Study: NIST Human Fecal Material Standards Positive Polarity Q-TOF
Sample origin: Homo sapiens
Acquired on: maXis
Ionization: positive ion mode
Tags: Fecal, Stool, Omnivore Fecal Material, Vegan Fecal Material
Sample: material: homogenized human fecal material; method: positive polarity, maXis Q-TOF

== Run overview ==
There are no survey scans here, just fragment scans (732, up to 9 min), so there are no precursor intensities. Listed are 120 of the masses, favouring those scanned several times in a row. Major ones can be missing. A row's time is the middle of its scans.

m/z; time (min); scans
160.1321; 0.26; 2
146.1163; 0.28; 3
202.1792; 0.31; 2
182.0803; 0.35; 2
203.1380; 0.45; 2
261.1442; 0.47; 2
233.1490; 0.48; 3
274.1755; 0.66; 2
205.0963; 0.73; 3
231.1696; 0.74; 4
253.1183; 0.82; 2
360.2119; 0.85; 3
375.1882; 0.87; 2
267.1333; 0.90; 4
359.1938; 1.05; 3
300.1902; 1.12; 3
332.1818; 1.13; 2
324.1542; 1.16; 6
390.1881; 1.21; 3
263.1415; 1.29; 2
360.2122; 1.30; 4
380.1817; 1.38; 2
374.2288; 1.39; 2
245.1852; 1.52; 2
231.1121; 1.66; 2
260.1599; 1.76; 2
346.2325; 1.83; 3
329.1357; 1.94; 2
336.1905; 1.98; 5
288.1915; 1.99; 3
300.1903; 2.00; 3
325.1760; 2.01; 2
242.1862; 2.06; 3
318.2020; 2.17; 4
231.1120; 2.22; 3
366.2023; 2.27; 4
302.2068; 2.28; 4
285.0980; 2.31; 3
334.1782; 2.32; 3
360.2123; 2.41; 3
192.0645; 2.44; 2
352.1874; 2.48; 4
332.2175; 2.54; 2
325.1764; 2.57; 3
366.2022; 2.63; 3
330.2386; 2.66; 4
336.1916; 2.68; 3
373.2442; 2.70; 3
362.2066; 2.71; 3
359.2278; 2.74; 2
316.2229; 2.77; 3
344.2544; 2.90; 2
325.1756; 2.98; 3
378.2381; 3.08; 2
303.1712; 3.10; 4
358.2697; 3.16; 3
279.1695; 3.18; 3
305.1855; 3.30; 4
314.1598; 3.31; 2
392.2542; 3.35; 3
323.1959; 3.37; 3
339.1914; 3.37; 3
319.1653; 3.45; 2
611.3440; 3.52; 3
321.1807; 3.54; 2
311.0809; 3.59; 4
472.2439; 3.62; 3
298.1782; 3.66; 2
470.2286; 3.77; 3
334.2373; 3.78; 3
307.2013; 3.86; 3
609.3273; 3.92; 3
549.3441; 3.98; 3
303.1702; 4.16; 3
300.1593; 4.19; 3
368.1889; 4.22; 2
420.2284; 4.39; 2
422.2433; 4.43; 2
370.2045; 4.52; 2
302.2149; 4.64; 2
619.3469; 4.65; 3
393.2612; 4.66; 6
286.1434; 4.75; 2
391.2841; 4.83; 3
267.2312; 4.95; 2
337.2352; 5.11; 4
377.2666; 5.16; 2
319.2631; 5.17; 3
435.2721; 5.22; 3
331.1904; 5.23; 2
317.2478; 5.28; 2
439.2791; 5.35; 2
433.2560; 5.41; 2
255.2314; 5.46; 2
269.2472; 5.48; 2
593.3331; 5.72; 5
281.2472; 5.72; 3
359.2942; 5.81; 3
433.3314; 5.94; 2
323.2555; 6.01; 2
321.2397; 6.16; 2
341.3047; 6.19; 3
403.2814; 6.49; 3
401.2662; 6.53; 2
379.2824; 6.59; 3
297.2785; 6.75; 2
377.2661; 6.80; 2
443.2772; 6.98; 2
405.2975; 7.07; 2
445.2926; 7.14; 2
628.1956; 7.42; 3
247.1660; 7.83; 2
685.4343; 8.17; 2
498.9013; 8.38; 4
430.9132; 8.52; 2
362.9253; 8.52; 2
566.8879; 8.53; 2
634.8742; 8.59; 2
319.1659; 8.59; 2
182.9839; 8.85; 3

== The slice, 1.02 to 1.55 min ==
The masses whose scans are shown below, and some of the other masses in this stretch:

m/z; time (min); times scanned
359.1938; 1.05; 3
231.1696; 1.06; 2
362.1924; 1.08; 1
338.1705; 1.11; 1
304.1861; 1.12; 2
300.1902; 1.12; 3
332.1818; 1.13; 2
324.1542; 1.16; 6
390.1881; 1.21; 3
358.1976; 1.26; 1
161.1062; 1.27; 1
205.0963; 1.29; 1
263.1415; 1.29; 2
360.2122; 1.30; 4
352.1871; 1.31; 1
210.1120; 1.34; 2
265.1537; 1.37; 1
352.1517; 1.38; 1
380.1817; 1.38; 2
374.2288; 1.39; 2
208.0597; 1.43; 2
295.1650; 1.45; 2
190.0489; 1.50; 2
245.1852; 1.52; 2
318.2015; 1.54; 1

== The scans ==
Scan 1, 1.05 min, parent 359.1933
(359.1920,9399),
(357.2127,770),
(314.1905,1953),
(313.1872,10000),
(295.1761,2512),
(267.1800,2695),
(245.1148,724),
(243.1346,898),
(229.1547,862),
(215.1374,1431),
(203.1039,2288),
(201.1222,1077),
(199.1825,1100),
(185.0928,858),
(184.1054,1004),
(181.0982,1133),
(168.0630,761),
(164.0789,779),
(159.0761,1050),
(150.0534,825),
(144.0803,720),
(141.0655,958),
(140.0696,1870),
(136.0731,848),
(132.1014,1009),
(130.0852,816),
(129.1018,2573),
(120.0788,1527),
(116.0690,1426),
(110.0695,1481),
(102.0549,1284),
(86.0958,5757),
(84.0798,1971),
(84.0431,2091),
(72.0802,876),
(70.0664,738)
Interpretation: Precursor loses CH2O2 + H2O to 295.1761. Small ions: 140.0696 C7H10NO2+, 132.1014 C6H14NO2+, 130.0852 C6H12NO2+, 129.1018 C6H13N2O+, 116.0690 C5H10NO2+, 86.0958 C5H12N+, 84.0798 C5H10N+, 84.0431 C4H6NO+, 72.0802 C4H10N+. Often a marker: 86.0958 (leucine or isoleucine immonium), 84.0798 (lysine or pipecolate immonium), 84.0431 (glutamate or glutamine fragment); isomers are possible. No formula scored well. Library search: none.

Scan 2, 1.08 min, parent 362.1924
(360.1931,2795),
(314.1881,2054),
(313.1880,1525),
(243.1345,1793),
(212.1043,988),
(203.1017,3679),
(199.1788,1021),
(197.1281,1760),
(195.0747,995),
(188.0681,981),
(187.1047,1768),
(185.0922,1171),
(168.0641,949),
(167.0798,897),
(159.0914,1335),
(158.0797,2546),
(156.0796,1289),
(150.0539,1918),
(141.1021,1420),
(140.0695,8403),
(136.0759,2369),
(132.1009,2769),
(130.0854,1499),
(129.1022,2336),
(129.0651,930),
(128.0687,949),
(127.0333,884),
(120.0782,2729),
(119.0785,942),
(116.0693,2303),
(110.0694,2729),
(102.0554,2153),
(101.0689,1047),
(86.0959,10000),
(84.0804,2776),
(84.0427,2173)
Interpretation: Likely formula C15H27N3O7 ([M+H]+, ion C15H28N3O7+).
Fragment ions: 243.1345: C14H17N3O+•; 212.1043: C14H14NO+; 203.1017: C8H15N2O4+; 199.1788: C11H23N2O+; 195.0747: C9H11N2O3+; 188.0681: C11H10NO2+; 185.0922: C11H11N3+•; 168.0641: C8H10NO3+; 167.0798: C8H11N2O2+; 158.0797: C7H12NO3+; 156.0796: C11H10N+; 150.0539: C8H8NO2+; 140.0695: C7H10NO2+; 132.1009: C6H14NO2+; 130.0854: C6H12NO2+; 129.0651: C5H9N2O2+; 128.0687: C6H10NO2+; 116.0693: C5H10NO2+; 110.0694: C5H8N3+; 86.0959: C5H12N+; 84.0804: C5H10N+; 84.0427: C4H6NO+

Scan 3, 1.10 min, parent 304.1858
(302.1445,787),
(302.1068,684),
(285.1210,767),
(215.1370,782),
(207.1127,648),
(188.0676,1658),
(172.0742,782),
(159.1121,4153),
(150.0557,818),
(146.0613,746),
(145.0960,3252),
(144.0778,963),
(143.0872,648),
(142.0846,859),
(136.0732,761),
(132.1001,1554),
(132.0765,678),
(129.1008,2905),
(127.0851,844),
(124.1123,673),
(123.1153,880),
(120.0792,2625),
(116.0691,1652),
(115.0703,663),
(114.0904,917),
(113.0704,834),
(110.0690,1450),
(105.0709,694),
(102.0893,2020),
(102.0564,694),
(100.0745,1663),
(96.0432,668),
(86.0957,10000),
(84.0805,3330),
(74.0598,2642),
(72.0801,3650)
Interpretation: Likely formula C13H25N3O5 ([M+H]+, ion C13H26N3O5+).
Fragment ions: 215.1370: C10H19N2O3+ (C3H7NO2 lost); 172.0742: C11H10NO+; 159.1121: C7H15N2O2+; 145.0960: C6H13N2O2+; 142.0846: C7H12NO2+; 132.1001: C6H14NO2+; 129.1008: C6H13N2O+; 127.0851: C6H11N2O+; 123.1153: C9H15+; 116.0691: C5H10NO2+; 114.0904: C6H12NO+; 113.0704: C5H9N2O+; 100.0745: C5H10NO+; 96.0432: C5H6NO+; 86.0957: C5H12N+; 84.0805: C5H10N+; 74.0598: C3H8NO+; 72.0801: C4H10N+

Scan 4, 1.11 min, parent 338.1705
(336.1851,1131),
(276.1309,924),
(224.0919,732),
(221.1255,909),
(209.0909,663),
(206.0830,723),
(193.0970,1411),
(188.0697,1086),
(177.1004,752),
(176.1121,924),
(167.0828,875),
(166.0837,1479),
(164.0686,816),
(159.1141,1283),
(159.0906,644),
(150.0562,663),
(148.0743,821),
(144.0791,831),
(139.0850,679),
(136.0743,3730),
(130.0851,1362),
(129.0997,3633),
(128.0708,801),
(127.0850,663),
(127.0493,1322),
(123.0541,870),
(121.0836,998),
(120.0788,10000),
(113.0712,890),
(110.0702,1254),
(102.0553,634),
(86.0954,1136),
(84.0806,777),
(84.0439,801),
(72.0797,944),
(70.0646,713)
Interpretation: Likely formula C16H23N3O5 ([M+H]+, ion C16H24N3O5+). A better scan would help confirm this.
Fragment ions: 276.1309: C14H18N3O3+ (C2H6O2 lost); 221.1255: C12H17N2O2+; 209.0909: C10H13N2O3+; 188.0697: C11H10NO2+; 177.1004: C10H13N2O+; 164.0686: C9H10NO2+; 159.0906: C10H11N2+; 148.0743: C9H10NO+; 144.0791: C10H10N+; 139.0850: C7H11N2O+; 136.0743: C8H10NO+; 130.0851: C6H12NO2+; 127.0850: C6H11N2O+; 127.0493: C5H7N2O2+; 123.0541: C6H7N2O+; 110.0702: C5H8N3+; 86.0954: C5H12N+; 84.0806: C5H10N+; 84.0439: C4H6NO+; 72.0797: C4H10N+; 70.0646: C4H8N+

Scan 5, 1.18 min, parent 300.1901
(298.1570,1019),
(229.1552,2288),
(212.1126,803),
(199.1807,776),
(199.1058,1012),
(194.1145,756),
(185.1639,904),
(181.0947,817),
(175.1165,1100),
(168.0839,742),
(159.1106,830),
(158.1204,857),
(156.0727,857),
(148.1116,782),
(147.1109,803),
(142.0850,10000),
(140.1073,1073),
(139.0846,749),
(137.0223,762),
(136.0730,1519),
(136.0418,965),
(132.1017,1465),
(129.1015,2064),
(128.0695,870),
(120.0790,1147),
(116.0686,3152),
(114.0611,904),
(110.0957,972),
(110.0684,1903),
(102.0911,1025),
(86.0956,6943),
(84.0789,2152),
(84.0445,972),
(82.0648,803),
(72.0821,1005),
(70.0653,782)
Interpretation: Small ions: 147.1109 C6H15N2O2+, 142.0850 C7H12NO2+, 129.1015 C6H13N2O+, 128.0695 C6H10NO2+, 110.0957 C7H12N+, 102.0911 C5H12NO+, 86.0956 C5H12N+, 82.0648 C5H8N+, 70.0653 C4H8N+. Often a marker: 86.0956 (leucine or isoleucine immonium); isomers are possible. No formula scored well. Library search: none.

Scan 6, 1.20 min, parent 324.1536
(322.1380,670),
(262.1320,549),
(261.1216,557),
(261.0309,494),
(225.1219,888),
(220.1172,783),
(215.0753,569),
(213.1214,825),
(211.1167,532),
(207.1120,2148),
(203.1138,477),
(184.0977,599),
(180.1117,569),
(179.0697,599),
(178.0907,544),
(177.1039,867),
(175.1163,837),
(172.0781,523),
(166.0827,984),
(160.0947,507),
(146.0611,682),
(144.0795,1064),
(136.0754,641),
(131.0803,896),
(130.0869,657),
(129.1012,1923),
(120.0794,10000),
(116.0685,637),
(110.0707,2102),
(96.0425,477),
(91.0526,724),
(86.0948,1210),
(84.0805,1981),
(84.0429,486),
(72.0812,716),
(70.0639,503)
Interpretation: Tentatively Ser-Ala-Phe, CC(NC(=O)C(N)CO)C(=O)NC(Cc1ccccc1)C(=O)O or a related isomer (C15H21N3O5, [M+H]+). A better scan would help confirm this.
Fragment ions: 261.1216: C14H17N2O3+ (CH5NO2 lost); 225.1219: C11H17N2O3+ (C4H5NO2 lost); 213.1214: C10H17N2O3+; 180.1117: C9H14N3O+; 179.0697: C10H11O3+; 160.0947: C7H14NO3+; 144.0795: C10H10N+; 136.0754: C8H10NO+; 131.0803: C5H11N2O2+; 129.1012: C6H13N2O+; 110.0707: C5H8N3+; 91.0526: C7H7+; 86.0948: C5H12N+; 84.0805: C5H10N+; 84.0429: C4H6NO+; 70.0639: C4H8N+
Candidates for C15H21N3O5 [M+H]+, with the chance of each: Ser-Ala-Phe, CC(NC(=O)C(N)CO)C(=O)NC(Cc1ccccc1)C(=O)O: 0.10; Ala-Ser-Phe, CC(N)C(=O)NC(CO)C(=O)NC(Cc1ccccc1)C(=O)O: 0.05; not listed: 0.85

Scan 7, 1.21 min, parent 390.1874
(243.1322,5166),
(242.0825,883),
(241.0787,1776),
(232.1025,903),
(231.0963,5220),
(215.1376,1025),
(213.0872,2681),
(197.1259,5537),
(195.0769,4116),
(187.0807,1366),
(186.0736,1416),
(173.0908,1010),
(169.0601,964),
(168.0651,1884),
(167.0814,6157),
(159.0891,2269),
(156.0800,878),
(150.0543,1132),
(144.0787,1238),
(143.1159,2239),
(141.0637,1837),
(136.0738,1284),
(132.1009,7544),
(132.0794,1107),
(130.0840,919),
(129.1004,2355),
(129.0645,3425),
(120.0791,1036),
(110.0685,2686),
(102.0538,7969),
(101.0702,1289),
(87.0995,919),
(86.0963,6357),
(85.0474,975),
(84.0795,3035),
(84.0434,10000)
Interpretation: Likely formula C16H27N3O8 ([M+H]+, ion C16H28N3O8+). A better scan would help confirm this.
Fragment ions: 243.1322: C11H19N2O4+; 241.0787: C10H13N2O5+; 231.0963: C9H15N2O5+; 215.1376: C10H19N2O3+; 213.0872: C12H11N3O+•; 197.1259: C10H17N2O2+; 195.0769: C12H9N3+•; 186.0736: C8H12NO4+; 173.0908: C7H13N2O3+; 169.0601: C7H9N2O3+; 156.0800: C11H10N+; 150.0543: C8H8NO2+; 144.0787: C10H10N+; 143.1159: C7H15N2O+; 141.0637: C6H9N2O2+; 136.0738: C8H10NO+; 132.1009: C6H14NO2+; 132.0794: C9H10N+; 129.1004: C6H13N2O+; 129.0645: C5H9N2O2+; 102.0538: C4H8NO2+; 101.0702: C4H9N2O+; 86.0963: C5H12N+; 84.0795: C5H10N+; 84.0434: C4H6NO+

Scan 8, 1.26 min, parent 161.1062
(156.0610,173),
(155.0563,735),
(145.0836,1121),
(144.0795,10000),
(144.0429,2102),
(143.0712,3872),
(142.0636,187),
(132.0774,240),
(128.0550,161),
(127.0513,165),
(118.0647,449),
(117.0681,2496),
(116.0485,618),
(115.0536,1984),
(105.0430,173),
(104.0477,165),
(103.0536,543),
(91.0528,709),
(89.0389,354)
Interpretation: Likely Tryptamine, NCCc1c[nH]c2ccccc12 (C10H12N2, [M+H]+). Class: Indoles and derivatives.
Fragment ions: 144.0795: C10H10N+ (NH3 lost); 143.0712: C10H9N+•; 118.0647: C8H8N+ (C2H5N lost); 117.0681: C9H9+ (CH4N2 lost); 116.0485: C8H6N+ (C2H7N lost); 115.0536: C9H7+ (CH6N2 lost); 103.0536: C8H7+ (C2H6N2 lost); 91.0528: C7H7+ (C3H6N2 lost)
Candidates for C10H12N2 [M+H]+, with the chance of each: Tryptamine, NCCc1c[nH]c2ccccc12: 0.82; not listed: 0.18

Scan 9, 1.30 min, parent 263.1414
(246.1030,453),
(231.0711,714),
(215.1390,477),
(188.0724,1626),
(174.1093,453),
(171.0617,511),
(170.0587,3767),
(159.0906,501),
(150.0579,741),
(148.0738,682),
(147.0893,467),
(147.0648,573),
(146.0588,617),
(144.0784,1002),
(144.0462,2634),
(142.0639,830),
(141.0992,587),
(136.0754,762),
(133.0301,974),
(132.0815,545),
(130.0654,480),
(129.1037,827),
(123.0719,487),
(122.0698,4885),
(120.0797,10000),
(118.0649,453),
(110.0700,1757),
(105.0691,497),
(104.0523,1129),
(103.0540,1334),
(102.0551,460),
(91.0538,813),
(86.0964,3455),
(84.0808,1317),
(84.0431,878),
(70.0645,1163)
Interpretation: Small ions: 103.0540 C8H7+, 91.0538 C7H7+, 86.0964 C5H12N+, 84.0808 C5H10N+, 84.0431 C4H6NO+, 70.0645 C4H8N+. Often a marker: 86.0964 (leucine or isoleucine immonium); isomers are possible. No formula scored well. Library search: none.

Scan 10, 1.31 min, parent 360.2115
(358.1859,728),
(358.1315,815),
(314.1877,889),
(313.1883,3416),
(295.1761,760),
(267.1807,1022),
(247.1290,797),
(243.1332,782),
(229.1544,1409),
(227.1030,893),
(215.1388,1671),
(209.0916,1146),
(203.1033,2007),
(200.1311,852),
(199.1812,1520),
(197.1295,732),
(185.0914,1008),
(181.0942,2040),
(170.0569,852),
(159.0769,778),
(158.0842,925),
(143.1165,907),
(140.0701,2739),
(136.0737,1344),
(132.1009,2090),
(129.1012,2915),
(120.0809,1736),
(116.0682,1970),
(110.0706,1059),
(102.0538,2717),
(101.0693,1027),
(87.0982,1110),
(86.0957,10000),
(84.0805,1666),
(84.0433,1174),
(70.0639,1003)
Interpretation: Likely formula C16H29N3O6 ([M+H]+, ion C16H30N3O6+).
Fragment ions: 267.1807: C15H25NO3+•; 229.1544: C14H19N3+•; 215.1388: C13H17N3+•; 185.0914: C8H13N2O3+; 143.1165: C7H15N2O+; 140.0701: C7H10NO2+; 136.0737: C8H10NO+; 132.1009: C6H14NO2+; 129.1012: C6H13N2O+; 110.0706: C5H8N3+; 102.0538: C4H8NO2+; 101.0693: C4H9N2O+; 86.0957: C5H12N+; 84.0805: C5H10N+; 84.0433: C4H6NO+; 70.0639: C4H8N+

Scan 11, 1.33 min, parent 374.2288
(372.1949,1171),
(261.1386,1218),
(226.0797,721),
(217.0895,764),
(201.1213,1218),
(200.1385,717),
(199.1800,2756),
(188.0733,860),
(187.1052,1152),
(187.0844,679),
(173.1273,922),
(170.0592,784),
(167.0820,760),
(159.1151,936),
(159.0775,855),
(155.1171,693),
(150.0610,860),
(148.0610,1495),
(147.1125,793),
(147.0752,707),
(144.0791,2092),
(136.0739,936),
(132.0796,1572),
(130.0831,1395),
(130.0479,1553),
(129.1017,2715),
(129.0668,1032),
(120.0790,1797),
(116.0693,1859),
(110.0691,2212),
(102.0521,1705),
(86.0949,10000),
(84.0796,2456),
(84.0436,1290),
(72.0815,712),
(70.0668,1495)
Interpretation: Likely formula C17H31N3O6 ([M+H]+, ion C17H32N3O6+). A better scan would help confirm this.
Fragment ions: 201.1213: C9H17N2O3+; 200.1385: C9H18N3O2+; 187.1052: C8H15N2O3+; 187.0844: C11H11N2O+; 173.1273: C8H17N2O2+; 170.0592: C11H8NO+; 159.1151: C12H15+; 155.1171: C8H15N2O+; 148.0610: C8H8N2O+•; 147.0752: C5H11N2O3+; 144.0791: C10H10N+; 136.0739: C8H10NO+; 132.0796: C9H10N+; 130.0479: C5H8NO3+; 129.1017: C6H13N2O+; 116.0693: C5H10NO2+; 86.0949: C5H12N+; 84.0796: C5H10N+; 84.0436: C4H6NO+
Candidates for C17H31N3O6 [M+H]+, with the chance of each: Leu-Leu-Glu, CC(C)CC(N)C(=O)NC(CC(C)C)C(=O)NC(CCC(=O)O)C(=O)O: 0.18; Ile-Ile-Glu, CCC(C)C(N)C(=O)NC(C(=O)NC(CCC(=O)O)C(=O)O)C(C)CC: 0.10; Ile-Leu-Glu, CCC(C)C(N)C(=O)NC(CC(C)C)C(=O)NC(CCC(=O)O)C(=O)O: 0.04; Leu-Ile-Glu, CCC(C)C(NC(=O)C(N)CC(C)C)C(=O)NC(CCC(=O)O)C(=O)O: 0.04; Ile-Glu-Ile, CCC(C)C(N)C(=O)NC(CCC(=O)O)C(=O)NC(C(=O)O)C(C)CC: 0.03; not listed: 0.61

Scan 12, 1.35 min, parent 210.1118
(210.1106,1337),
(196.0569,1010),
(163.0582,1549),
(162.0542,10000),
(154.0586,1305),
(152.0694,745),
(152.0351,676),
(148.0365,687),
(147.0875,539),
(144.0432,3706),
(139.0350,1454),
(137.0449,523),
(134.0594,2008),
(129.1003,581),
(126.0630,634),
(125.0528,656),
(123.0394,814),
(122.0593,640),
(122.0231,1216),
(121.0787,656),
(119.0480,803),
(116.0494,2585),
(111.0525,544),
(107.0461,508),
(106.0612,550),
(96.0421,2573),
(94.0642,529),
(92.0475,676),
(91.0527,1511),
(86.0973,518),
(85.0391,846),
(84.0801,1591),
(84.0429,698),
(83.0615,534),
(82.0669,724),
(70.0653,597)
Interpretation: Tentative composition C11H16NO3+. A better scan would help confirm this.
Fragment ions: 210.1106: precursor; 162.0542: C9H8NO2+; 152.0694: C8H10NO2+ (C3H6O lost); 144.0432: C9H6NO+; 134.0594: C8H8NO+ (C3H8O2 lost); 122.0593: C7H8NO+ (C4H8O2 lost); 122.0231: C6H4NO2+ (C5H12O lost); 119.0480: C8H7O+ (C3H9NO2 lost); 116.0494: C8H6N+; 94.0642: C6H8N+; 91.0527: C7H7+; 84.0801: C5H10N+; 84.0429: C4H6NO+; 70.0653: C4H8N+

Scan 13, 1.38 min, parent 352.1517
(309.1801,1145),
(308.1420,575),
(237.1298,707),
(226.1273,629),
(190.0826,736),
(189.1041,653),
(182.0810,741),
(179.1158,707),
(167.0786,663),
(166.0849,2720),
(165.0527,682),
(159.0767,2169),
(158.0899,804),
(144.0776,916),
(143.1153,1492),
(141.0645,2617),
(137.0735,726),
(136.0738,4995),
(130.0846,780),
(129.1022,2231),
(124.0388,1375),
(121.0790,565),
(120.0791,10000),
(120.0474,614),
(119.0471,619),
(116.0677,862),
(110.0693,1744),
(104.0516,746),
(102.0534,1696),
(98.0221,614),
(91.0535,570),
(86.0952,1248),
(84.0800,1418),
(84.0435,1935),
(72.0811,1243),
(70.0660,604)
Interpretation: Tentative composition C16H22N3O6+. The call may need more than this one scan.
Fragment ions: 179.1158: C10H15N2O+; 166.0849: C9H12NO2+; 165.0527: C9H9O3+; 141.0645: C6H9N2O2+; 136.0738: C8H10NO+; 130.0846: C6H12NO2+; 124.0388: C6H6NO2+; 110.0693: C5H8N3+; 102.0534: C4H8NO2+; 98.0221: C4H4NO2+; 91.0535: C7H7+; 86.0952: C5H12N+; 84.0800: C5H10N+; 84.0435: C4H6NO+
Candidates for C16H21N3O6 [M+H]+, with the chance of each: Phe-Glu-Gly, NC(Cc1ccccc1)C(=O)NC(CCC(=O)O)C(=O)NCC(=O)O: 0.47; not listed: 0.53

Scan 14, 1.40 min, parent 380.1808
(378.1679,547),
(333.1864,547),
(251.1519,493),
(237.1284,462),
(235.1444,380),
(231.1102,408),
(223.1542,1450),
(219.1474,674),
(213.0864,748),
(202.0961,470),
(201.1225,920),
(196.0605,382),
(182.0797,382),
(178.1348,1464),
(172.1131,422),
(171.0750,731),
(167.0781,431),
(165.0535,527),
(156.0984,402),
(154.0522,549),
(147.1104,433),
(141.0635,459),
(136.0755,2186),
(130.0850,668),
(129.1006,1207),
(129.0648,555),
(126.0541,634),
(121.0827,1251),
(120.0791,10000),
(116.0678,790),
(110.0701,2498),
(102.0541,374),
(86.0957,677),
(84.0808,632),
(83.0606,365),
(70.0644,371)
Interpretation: Likely formula C18H25N3O6 ([M+H]+, ion C18H26N3O6+).
Fragment ions: 251.1519: C17H19N2+; 231.1102: C13H15N2O2+; 223.1542: C13H21NO2+•; 219.1474: C13H19N2O+; 202.0961: C11H12N3O+; 201.1225: C9H17N2O3+; 171.0750: C7H11N2O3+; 165.0535: C9H9O3+; 130.0850: C6H12NO2+; 129.1006: C6H13N2O+; 129.0648: C5H9N2O2+; 126.0541: C6H8NO2+; 110.0701: C5H8N3+; 86.0957: C5H12N+; 84.0808: C5H10N+
Candidates for C18H25N3O6 [M+H]+, with the chance of each: Val-Phe-Asp, CC(C)C(N)C(=O)NC(Cc1ccccc1)C(=O)NC(CC(=O)O)C(=O)O: 0.14; not listed: 0.86

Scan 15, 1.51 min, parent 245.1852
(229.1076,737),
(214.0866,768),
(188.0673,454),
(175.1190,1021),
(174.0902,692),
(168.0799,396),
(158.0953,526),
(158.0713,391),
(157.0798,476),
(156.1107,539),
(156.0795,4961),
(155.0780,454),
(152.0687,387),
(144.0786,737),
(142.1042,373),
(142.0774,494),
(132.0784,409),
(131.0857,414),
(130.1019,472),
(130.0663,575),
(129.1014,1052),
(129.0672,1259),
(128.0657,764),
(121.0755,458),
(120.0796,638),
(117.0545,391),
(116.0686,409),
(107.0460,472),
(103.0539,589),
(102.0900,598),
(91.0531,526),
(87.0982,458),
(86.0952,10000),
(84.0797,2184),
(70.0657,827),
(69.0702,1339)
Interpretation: Likely formula C12H24N2O3 ([M+H]+, ion C12H25N2O3+). Class: Carboxylic acids and derivatives.
Fragment ions: 129.1014: C6H13N2O+; 121.0755: C7H9N2+; 116.0686: C5H10NO2+; 103.0539: C8H7+; 102.0900: C5H12NO+; 91.0531: C7H7+; 86.0952: C5H12N+; 84.0797: C5H10N+; 69.0702: C5H9+

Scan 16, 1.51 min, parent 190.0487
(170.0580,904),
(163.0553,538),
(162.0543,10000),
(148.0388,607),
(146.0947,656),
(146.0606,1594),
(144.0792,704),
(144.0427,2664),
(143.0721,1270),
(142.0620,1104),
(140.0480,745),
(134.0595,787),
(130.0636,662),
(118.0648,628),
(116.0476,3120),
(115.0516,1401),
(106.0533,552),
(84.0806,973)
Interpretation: Ion formula C10H8NO3+; adduct and structure open. A better scan would help confirm this.
Fragment ions: 162.0543: C9H8NO2+ (CO lost); 148.0388: C8H6NO2+ (C2H2O lost); 144.0427: C9H6NO+ (CH2O2 lost); 134.0595: C8H8NO+ (C2O2 lost); 118.0648: C8H8N+ (C2O3 lost); 116.0476: C8H6N+ (C2H2O3 lost)

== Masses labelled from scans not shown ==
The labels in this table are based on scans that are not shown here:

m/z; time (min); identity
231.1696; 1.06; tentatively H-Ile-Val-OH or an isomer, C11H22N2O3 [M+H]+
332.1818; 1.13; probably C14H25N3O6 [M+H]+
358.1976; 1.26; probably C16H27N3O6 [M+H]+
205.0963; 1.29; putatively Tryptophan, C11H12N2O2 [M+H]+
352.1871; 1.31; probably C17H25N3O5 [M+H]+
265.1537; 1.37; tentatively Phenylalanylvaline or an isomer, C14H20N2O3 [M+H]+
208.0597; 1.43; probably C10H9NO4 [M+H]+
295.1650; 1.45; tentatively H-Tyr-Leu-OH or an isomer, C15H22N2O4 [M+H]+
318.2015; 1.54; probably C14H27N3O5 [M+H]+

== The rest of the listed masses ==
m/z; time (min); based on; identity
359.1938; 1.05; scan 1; unknown
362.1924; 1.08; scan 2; probably C15H27N3O7 [M+H]+
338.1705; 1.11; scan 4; probably C16H23N3O5 [M+H]+
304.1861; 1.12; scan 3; probably C13H25N3O5 [M+H]+
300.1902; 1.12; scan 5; unknown
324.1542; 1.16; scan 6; tentatively Ser-Ala-Phe or an isomer, C15H21N3O5 [M+H]+
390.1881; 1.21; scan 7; probably C16H27N3O8 [M+H]+
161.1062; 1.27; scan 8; likely Tryptamine, C10H12N2 [M+H]+
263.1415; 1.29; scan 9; unknown
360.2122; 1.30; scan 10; probably C16H29N3O6 [M+H]+
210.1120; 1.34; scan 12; tentatively C11H16NO3+
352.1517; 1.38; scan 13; tentatively C16H22N3O6+
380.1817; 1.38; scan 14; probably C18H25N3O6 [M+H]+
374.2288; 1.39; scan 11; probably C17H31N3O6 [M+H]+
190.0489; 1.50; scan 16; probably C10H8NO3+
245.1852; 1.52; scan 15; probably C12H24N2O3 [M+H]+